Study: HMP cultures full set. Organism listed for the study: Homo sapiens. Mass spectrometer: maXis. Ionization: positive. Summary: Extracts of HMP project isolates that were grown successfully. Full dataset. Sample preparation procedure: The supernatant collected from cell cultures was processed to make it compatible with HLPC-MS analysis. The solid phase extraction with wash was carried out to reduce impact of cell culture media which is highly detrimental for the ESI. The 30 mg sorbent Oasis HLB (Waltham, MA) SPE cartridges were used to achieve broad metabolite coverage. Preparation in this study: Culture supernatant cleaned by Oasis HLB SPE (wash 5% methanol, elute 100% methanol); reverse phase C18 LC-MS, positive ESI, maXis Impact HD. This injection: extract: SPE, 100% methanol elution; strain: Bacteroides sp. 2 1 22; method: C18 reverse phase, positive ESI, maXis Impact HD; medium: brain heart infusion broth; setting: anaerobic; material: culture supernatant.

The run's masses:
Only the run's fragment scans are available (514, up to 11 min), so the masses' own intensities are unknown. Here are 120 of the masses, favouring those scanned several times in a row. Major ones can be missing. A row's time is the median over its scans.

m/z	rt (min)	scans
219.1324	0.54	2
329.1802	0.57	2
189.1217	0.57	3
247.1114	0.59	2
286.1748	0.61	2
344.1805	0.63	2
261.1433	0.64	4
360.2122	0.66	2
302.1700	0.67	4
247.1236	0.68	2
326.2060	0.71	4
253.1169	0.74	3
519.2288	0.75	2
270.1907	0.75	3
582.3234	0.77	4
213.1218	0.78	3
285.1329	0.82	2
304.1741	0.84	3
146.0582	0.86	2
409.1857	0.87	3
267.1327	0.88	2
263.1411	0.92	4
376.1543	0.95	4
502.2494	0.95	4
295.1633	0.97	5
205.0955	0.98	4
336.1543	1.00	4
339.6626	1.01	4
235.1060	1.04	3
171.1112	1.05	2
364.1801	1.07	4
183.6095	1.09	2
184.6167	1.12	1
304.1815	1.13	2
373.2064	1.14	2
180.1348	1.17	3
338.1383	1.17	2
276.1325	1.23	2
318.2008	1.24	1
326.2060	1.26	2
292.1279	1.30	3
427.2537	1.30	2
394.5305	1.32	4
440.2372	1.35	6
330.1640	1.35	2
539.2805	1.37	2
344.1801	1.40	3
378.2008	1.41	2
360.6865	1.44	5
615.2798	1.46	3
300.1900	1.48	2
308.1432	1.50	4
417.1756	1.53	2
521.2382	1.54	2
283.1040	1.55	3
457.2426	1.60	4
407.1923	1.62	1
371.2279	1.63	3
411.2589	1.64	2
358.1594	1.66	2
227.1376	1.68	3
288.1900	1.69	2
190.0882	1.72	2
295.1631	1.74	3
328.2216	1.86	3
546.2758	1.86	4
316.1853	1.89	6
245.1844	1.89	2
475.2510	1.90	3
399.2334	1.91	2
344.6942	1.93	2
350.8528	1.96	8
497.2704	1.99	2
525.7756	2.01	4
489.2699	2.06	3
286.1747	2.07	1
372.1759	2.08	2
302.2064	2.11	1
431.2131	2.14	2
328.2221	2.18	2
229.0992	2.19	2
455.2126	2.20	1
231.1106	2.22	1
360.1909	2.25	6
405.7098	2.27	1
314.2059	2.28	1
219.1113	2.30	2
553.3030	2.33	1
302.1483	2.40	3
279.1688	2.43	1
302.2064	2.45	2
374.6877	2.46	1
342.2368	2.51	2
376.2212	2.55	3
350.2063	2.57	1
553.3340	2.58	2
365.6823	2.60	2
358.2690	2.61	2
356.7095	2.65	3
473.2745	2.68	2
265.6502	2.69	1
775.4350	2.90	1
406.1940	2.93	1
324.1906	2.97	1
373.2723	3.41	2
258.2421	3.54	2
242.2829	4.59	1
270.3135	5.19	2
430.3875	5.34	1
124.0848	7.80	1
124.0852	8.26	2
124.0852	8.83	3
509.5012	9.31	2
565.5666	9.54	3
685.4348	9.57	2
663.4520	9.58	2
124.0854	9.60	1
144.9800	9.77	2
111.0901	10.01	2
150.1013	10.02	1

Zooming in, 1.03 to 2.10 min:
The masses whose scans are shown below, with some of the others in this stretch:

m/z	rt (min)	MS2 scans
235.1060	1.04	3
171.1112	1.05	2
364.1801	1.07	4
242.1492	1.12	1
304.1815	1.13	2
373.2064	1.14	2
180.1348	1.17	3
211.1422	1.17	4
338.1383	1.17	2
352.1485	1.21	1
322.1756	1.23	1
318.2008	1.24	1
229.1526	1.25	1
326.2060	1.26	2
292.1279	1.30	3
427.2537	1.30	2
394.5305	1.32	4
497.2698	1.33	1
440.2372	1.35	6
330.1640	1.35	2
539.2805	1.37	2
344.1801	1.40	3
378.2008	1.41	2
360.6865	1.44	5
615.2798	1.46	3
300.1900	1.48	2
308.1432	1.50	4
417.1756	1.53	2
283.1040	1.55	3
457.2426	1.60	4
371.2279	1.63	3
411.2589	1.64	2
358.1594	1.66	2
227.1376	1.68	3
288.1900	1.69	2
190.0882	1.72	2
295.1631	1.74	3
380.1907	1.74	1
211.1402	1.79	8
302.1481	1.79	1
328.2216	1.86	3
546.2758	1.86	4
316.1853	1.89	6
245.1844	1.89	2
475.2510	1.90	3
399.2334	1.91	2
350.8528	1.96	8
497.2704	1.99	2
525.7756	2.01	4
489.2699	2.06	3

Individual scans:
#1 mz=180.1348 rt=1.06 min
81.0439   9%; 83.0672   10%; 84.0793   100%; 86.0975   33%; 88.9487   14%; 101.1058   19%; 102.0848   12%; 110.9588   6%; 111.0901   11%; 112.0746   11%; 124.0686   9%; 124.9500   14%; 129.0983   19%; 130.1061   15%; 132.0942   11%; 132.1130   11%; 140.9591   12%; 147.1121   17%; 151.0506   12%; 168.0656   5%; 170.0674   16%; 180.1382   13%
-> Small ions: 147.1121 C6H15N2O2+, 132.1130 C5H14N3O+, 101.1058 C5H13N2+, 84.0793 C5H10N+. Often a marker: 84.0793 (lysine or pipecolate immonium); isomers are possible.

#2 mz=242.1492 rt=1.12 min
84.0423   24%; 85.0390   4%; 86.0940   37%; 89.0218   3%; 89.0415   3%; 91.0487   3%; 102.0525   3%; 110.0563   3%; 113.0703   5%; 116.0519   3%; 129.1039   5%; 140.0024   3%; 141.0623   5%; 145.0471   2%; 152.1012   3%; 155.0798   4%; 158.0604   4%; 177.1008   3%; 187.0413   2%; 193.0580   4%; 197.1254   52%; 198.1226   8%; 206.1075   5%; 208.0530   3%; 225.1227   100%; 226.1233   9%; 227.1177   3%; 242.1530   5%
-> Composition C11H20N3O3+; not identified further. A better scan would help confirm this. Some main peaks are unassigned, so the spectrum may be mixed.

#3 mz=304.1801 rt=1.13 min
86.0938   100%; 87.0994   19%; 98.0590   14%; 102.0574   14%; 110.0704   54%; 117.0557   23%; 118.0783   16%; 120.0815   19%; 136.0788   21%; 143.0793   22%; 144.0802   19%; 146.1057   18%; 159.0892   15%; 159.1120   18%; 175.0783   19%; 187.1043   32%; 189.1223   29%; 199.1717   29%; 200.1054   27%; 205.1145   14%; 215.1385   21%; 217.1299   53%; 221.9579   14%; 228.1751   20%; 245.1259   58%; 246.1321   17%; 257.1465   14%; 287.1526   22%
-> Precursor loses NH3 to 287.1526. Small ions: 144.0802 C10H10N+.

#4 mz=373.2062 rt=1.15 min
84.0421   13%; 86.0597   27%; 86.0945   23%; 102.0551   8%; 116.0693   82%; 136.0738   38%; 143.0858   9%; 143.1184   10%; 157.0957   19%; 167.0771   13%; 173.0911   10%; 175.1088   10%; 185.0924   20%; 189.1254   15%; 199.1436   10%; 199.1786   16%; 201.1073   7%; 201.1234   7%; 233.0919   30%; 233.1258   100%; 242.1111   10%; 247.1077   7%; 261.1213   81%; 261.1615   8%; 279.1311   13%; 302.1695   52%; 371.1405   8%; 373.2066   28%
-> Ion C16H29N4O6+, likely [M+H]+ of C16H28N4O6; structure open.
Candidates for C16H28N4O6 [M+H]+, with the chance of each:
CC(C)CC(NC(=O)CNC(=O)C1CC(O)CN1C(=O)C(C)N)C(=O)O (in silico) (0.13)
other (0.87)
Annotated peaks:
86.0597: C4H8NO+
102.0551: C4H8NO2+
116.0693: C5H10NO2+
143.0858: C11H11+
143.1184: C7H15N2O+
157.0957: C7H13N2O2+
173.0911: C7H13N2O3+
185.0924: C8H13N2O3+
199.1436: C10H19N2O2+
199.1786: C11H23N2O+
201.1234: C9H17N2O3+
242.1111: C10H16N3O4+
247.1077: C13H15N2O3+
261.1213: C14H17N2O3+
302.1695: C13H24N3O5+ (loss of C3H5NO)
373.2066: C16H29N4O6+ precursor

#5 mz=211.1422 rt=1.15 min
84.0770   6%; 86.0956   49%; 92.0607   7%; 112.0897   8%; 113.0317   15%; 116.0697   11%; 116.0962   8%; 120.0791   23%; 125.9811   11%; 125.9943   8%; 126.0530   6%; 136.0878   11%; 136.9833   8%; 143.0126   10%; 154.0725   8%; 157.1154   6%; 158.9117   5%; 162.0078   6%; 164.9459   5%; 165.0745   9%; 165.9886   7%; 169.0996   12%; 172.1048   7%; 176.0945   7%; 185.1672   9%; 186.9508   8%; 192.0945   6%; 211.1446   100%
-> Composition C11H19N2O2+; not identified further. A better scan would help confirm this.

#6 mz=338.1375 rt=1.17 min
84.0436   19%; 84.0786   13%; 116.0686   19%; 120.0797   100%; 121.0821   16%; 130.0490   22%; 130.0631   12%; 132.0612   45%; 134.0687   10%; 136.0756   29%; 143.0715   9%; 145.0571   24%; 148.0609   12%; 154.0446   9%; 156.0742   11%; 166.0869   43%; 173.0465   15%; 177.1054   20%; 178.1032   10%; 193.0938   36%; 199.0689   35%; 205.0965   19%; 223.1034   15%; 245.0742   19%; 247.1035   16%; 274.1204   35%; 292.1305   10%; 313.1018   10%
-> Tentative composition C20H20NO4+.
Annotated peaks:
84.0436: C4H6NO+
130.0490: C5H8NO3+
136.0756: C8H10NO+
148.0609: C5H10NO4+
166.0869: C9H12NO2+
173.0465: C10H7NO2+•
274.1204: C19H16NO+ (loss of CH2O2 + H2O)
292.1305: C19H18NO2+ (loss of CH2O2)

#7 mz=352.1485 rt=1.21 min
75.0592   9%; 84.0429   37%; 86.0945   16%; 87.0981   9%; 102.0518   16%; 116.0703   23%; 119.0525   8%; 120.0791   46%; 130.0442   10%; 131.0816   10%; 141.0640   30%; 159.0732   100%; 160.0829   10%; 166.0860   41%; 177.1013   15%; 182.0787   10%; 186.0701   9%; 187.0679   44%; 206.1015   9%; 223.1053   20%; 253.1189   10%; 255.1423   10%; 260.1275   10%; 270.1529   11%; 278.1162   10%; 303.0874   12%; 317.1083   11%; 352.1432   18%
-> Tentative composition C16H22N3O6+.

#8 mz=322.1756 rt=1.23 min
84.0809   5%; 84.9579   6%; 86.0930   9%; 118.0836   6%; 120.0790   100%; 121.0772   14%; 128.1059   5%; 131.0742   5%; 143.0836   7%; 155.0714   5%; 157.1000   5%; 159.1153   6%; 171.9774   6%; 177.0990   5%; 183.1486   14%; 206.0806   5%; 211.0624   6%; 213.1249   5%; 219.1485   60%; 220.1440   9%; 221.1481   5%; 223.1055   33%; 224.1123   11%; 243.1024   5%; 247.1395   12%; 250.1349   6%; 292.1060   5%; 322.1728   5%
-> Ion C16H24N3O4+, likely [M+H]+ of C16H23N3O4; structure open. A better scan would help confirm this.
Candidates for C16H23N3O4 [M+H]+, with the chance of each:
Val-Phe-Gly, CC(C)C(N)C(=O)NC(Cc1ccccc1)C(=O)NCC(=O)O (0.06)
Phe-Val-Gly, CC(C)C(NC(=O)C(N)Cc1ccccc1)C(=O)NCC(=O)O (0.06)
other (0.88)
Annotated peaks:
84.0809: C5H10N+
128.1059: C7H14NO+
157.1000: C12H13+
159.1153: C12H15+
183.1486: C10H19N2O+
206.0806: C11H12NO3+
219.1485: C13H19N2O+
220.1440: C12H18N3O+
223.1055: C11H15N2O3+ (loss of C5H9NO)
243.1024: C15H15O3+
250.1349: C16H16N3+
322.1728: C16H24N3O4+ precursor

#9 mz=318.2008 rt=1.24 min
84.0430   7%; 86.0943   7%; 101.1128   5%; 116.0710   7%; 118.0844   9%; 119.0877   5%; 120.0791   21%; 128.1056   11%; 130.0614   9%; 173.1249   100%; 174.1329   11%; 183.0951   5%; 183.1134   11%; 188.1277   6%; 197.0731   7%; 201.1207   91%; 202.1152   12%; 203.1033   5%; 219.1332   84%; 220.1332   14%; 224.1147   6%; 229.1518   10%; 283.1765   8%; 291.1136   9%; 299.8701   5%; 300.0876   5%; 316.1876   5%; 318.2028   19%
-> Tentative composition C14H28N3O5+. A better scan would help confirm this. Some main peaks are unassigned, so the spectrum may be mixed.

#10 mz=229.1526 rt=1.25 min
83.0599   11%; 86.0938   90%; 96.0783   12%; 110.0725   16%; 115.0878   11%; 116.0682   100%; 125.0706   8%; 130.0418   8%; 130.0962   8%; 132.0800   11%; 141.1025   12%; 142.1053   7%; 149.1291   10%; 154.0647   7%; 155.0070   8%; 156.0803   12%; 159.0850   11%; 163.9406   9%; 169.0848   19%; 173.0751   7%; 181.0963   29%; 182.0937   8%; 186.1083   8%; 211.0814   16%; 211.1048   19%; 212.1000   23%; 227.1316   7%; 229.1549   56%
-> Composition C11H21N2O3+; not identified further. A better scan would help confirm this. Some main peaks are unassigned, so the spectrum may be mixed.

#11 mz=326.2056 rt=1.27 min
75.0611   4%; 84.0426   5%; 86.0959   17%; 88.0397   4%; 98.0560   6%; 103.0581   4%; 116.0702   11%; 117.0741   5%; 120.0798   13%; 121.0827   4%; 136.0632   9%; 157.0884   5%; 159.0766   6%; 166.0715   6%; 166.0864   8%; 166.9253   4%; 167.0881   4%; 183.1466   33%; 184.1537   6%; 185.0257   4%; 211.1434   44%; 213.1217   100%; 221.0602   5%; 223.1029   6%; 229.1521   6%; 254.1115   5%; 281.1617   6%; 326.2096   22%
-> Ion C16H28N3O4+, likely [M+H]+ of C16H27N3O4; structure open.
Candidates for C16H27N3O4 [M+H]+, with the chance of each:
Ile-Pro-Pro, CCC(C)C(N)C(=O)N1CCCC1C(=O)N1CCCC1C(=O)O (0.39)
Leu-Pro-Pro, CC(C)CC(N)C(=O)N1CCCC1C(=O)N1CCCC1C(=O)O (0.26)
other (0.35)
Annotated peaks:
86.0959: C5H12N+
88.0397: C3H6NO2+
116.0702: C5H10NO2+
159.0766: C6H11N2O3+
166.0864: C9H12NO2+
211.1434: C11H19N2O2+
213.1217: C10H17N2O3+
254.1115: C11H16N3O4+ (loss of C5H12)
326.2096: C16H28N3O4+ precursor

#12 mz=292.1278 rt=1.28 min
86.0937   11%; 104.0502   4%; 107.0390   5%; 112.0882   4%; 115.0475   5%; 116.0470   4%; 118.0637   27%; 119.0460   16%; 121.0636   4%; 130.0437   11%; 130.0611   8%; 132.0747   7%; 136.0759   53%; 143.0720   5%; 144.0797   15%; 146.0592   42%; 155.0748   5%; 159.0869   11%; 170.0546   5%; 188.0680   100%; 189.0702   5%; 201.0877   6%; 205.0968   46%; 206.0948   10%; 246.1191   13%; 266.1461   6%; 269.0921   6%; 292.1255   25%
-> Ion C14H18N3O4+, likely [M+H]+ of C14H17N3O4; structure open. A better scan would help confirm this.
Candidates for C14H17N3O4 [M+H]+, with the chance of each:
NC(CO)C(=O)NC(Cc1c[nH]c2ccccc12)C(=O)O (0.23)
NC(COC(=O)C(N)Cc1c[nH]c2ccccc12)C(=O)O (0.12)
NC(CO)C(=O)OC(=O)C(N)Cc1c[nH]c2ccccc12 (0.04)
Trp-Ser, NC(Cc1c[nH]c2ccccc12)C(=O)NC(CO)C(=O)O (0.03)
other (0.58)
Annotated peaks:
104.0502: C7H6N+
118.0637: C8H8N+
119.0460: C3H7N2O3+
121.0636: C8H9O+
130.0611: C4H8N3O2+
136.0759: C8H10NO+
144.0797: C10H10N+
146.0592: C9H8NO+
170.0546: C6H8N3O3+
201.0877: C8H13N2O4+ (loss of C6H5N)
205.0968: C11H13N2O2+ (loss of C3H5NO2)
292.1255: C14H18N3O4+ precursor

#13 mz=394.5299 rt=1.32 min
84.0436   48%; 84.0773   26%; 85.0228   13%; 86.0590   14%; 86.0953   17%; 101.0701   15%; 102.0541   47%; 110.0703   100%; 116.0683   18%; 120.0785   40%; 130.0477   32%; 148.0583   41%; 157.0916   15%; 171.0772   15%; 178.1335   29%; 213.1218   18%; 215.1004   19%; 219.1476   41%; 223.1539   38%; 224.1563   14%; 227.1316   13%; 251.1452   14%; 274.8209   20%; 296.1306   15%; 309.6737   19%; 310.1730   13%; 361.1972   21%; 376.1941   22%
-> Small ions: 102.0541 C4H8NO2+, 101.0701 C4H9N2O+, 86.0953 C5H12N+, 86.0590 C4H8NO+. Often a marker: 86.0953 (leucine or isoleucine immonium); isomers are possible.

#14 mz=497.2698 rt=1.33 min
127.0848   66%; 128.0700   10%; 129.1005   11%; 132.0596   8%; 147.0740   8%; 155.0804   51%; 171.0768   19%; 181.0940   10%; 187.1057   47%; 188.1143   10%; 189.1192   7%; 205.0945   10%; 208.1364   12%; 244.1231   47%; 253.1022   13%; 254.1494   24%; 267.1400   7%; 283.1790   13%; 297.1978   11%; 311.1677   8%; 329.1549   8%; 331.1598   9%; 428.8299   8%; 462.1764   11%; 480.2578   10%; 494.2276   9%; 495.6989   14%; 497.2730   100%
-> Tentative composition C22H37N6O7+. A better scan would help confirm this.
Candidates for C22H36N6O7 [M+H]+, with the chance of each:
CC(NC(=O)C1CCCN1C(=O)CNC(=O)C(NC(=O)C1CCCN1C(=O)CN)C(C)C)C(=O)O (0.27)
other (0.73)
Annotated peaks:
128.0700: C6H10NO2+
155.0804: C7H11N2O2+
171.0768: C7H11N2O3+
188.1143: C6H14N5O2+
244.1231: C5H18N5O6+
254.1494: C12H20N3O3+
267.1400: C7H19N6O5+
283.1790: C18H23N2O+
311.1677: C9H23N6O6+
329.1549: C12H21N6O5+
331.1598: C13H23N4O6+
497.2730: C22H37N6O7+ precursor

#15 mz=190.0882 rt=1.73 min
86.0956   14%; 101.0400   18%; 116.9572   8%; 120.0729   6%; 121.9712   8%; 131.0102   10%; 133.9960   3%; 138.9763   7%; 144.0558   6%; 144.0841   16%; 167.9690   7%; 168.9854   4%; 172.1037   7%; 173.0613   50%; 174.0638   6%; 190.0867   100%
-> Precursor loses NH3 to 173.0613. Small ions: 86.0956 C5H12N+. Often a marker: 86.0956 (leucine or isoleucine immonium); isomers are possible.

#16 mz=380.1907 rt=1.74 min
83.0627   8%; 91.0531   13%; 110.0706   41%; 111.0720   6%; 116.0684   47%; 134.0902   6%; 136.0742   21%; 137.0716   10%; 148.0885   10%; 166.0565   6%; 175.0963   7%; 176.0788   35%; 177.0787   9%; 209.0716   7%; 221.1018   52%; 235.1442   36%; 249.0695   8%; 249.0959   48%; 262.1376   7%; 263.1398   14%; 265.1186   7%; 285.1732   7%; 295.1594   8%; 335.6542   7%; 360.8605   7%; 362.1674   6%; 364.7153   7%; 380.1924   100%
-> Ion C17H26N5O5+, likely [M+H]+ of C17H25N5O5; structure open. A better scan would help confirm this.
Candidates, with the chance of each:
CC(C)CC(NC(=O)C(Cc1cnc[nH]1)NC(=O)C1CCC(=O)N1)C(=O)O as [M+H]+ (in silico) (0.07)
CCC(C)C(NC(=O)C(Cc1cnc[nH]1)NC(=O)C1CCC(=O)N1)C(=O)O as [M+H]+ (in silico) (0.06)
CCC(C)C(NC(=O)C(Cc1cnc[nH]1)NC(=O)C(N)CCC(=O)O)C(=O)O as [M+H-H2O]+ (0.03)
CC(C)CC(NC(=O)C(Cc1cnc[nH]1)NC(=O)C(N)CCC(=O)O)C(=O)O as [M+H-H2O]+ (0.03)
other (0.81)
Annotated peaks:
91.0531: C7H7+
110.0706: C5H8N3+
137.0716: C7H9N2O+
148.0885: C10H12O+•
177.0787: C10H11NO2+•
209.0716: C13H9N2O+
221.1018: C10H13N4O2+
235.1442: C13H19N2O2+
249.0959: C11H13N4O3+
262.1376: C10H20N3O5+
263.1398: C14H19N2O3+
265.1186: C13H17N2O4+
380.1924: C17H26N5O5+ precursor

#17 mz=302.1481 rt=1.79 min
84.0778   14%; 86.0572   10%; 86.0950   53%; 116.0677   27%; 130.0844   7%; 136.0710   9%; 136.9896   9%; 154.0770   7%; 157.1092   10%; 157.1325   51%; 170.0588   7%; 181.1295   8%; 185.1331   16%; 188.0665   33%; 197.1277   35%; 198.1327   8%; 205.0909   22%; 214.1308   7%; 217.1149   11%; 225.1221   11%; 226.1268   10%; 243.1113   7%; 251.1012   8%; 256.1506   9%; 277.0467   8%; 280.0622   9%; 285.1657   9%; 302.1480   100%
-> Composition C16H20N3O3+; not identified further. A better scan would help confirm this.

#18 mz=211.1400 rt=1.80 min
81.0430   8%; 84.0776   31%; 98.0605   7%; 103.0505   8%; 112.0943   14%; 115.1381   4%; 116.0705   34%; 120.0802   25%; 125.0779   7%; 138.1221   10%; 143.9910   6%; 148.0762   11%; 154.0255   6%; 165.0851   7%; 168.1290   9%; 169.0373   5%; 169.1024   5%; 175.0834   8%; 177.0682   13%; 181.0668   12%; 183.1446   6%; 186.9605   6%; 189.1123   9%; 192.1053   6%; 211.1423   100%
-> Precursor loses CO to 183.1446. Small ions: 116.0705 C5H10NO2+.

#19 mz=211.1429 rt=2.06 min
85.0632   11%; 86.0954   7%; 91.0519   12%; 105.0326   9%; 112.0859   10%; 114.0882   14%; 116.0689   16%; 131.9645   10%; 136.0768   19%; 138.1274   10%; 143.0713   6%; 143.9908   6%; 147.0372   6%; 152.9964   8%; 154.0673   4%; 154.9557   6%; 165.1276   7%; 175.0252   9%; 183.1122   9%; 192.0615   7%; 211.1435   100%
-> Composition C11H19N2O2+; not identified further. A better scan would help confirm this.

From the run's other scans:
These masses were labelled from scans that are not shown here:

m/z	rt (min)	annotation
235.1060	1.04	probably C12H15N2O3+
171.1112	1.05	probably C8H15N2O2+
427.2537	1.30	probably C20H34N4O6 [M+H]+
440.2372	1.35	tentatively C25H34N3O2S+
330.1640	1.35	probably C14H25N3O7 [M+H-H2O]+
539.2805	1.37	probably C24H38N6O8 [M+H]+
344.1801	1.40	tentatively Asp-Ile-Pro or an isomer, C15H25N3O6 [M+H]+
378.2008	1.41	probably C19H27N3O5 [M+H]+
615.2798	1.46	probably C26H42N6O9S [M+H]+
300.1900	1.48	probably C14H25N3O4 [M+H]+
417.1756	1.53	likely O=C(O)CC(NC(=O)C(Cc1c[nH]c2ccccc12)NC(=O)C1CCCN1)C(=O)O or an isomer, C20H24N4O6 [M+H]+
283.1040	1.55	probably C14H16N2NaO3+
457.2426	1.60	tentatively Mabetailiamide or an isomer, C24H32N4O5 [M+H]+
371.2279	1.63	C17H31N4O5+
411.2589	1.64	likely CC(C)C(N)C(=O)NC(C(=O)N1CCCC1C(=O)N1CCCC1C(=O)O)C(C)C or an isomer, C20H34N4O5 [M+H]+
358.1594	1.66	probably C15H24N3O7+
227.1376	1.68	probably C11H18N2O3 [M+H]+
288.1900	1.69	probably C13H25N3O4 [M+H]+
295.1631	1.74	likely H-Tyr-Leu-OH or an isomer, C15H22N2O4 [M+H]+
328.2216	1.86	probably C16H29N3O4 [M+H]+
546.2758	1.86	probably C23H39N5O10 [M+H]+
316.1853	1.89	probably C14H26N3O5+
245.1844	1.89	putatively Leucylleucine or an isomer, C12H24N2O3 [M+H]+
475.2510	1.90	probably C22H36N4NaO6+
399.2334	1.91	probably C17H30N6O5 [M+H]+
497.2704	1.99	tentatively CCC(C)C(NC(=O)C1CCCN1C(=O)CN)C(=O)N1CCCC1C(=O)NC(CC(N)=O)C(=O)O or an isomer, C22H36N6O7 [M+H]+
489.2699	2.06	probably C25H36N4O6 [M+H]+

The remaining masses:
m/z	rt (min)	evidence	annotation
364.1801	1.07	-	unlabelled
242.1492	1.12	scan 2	probably C11H20N3O3+ (the spectrum may be mixed)
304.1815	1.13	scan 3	unlabelled
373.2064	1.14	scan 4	probably C16H28N4O6 [M+H]+
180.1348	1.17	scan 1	unlabelled
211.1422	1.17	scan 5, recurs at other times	probably C11H19N2O2+ (perhaps background, or a peak's tail)
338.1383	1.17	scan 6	tentatively C20H20NO4+
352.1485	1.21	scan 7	tentatively C16H22N3O6+
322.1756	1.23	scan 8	probably C16H23N3O4 [M+H]+
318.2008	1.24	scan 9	tentatively C14H28N3O5+ (the spectrum may be mixed)
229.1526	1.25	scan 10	probably C11H21N2O3+ (the spectrum may be mixed)
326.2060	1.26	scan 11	probably C16H27N3O4 [M+H]+
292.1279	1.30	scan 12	probably C14H17N3O4 [M+H]+
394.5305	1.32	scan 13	unlabelled
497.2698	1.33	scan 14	tentatively C22H37N6O7+
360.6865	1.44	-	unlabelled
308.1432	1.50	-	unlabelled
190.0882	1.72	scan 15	unlabelled
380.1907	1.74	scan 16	probably C17H25N5O5 [M+H]+
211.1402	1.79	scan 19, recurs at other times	probably C11H19N2O2+ (perhaps background, or a peak's tail)
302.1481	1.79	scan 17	probably C16H20N3O3+
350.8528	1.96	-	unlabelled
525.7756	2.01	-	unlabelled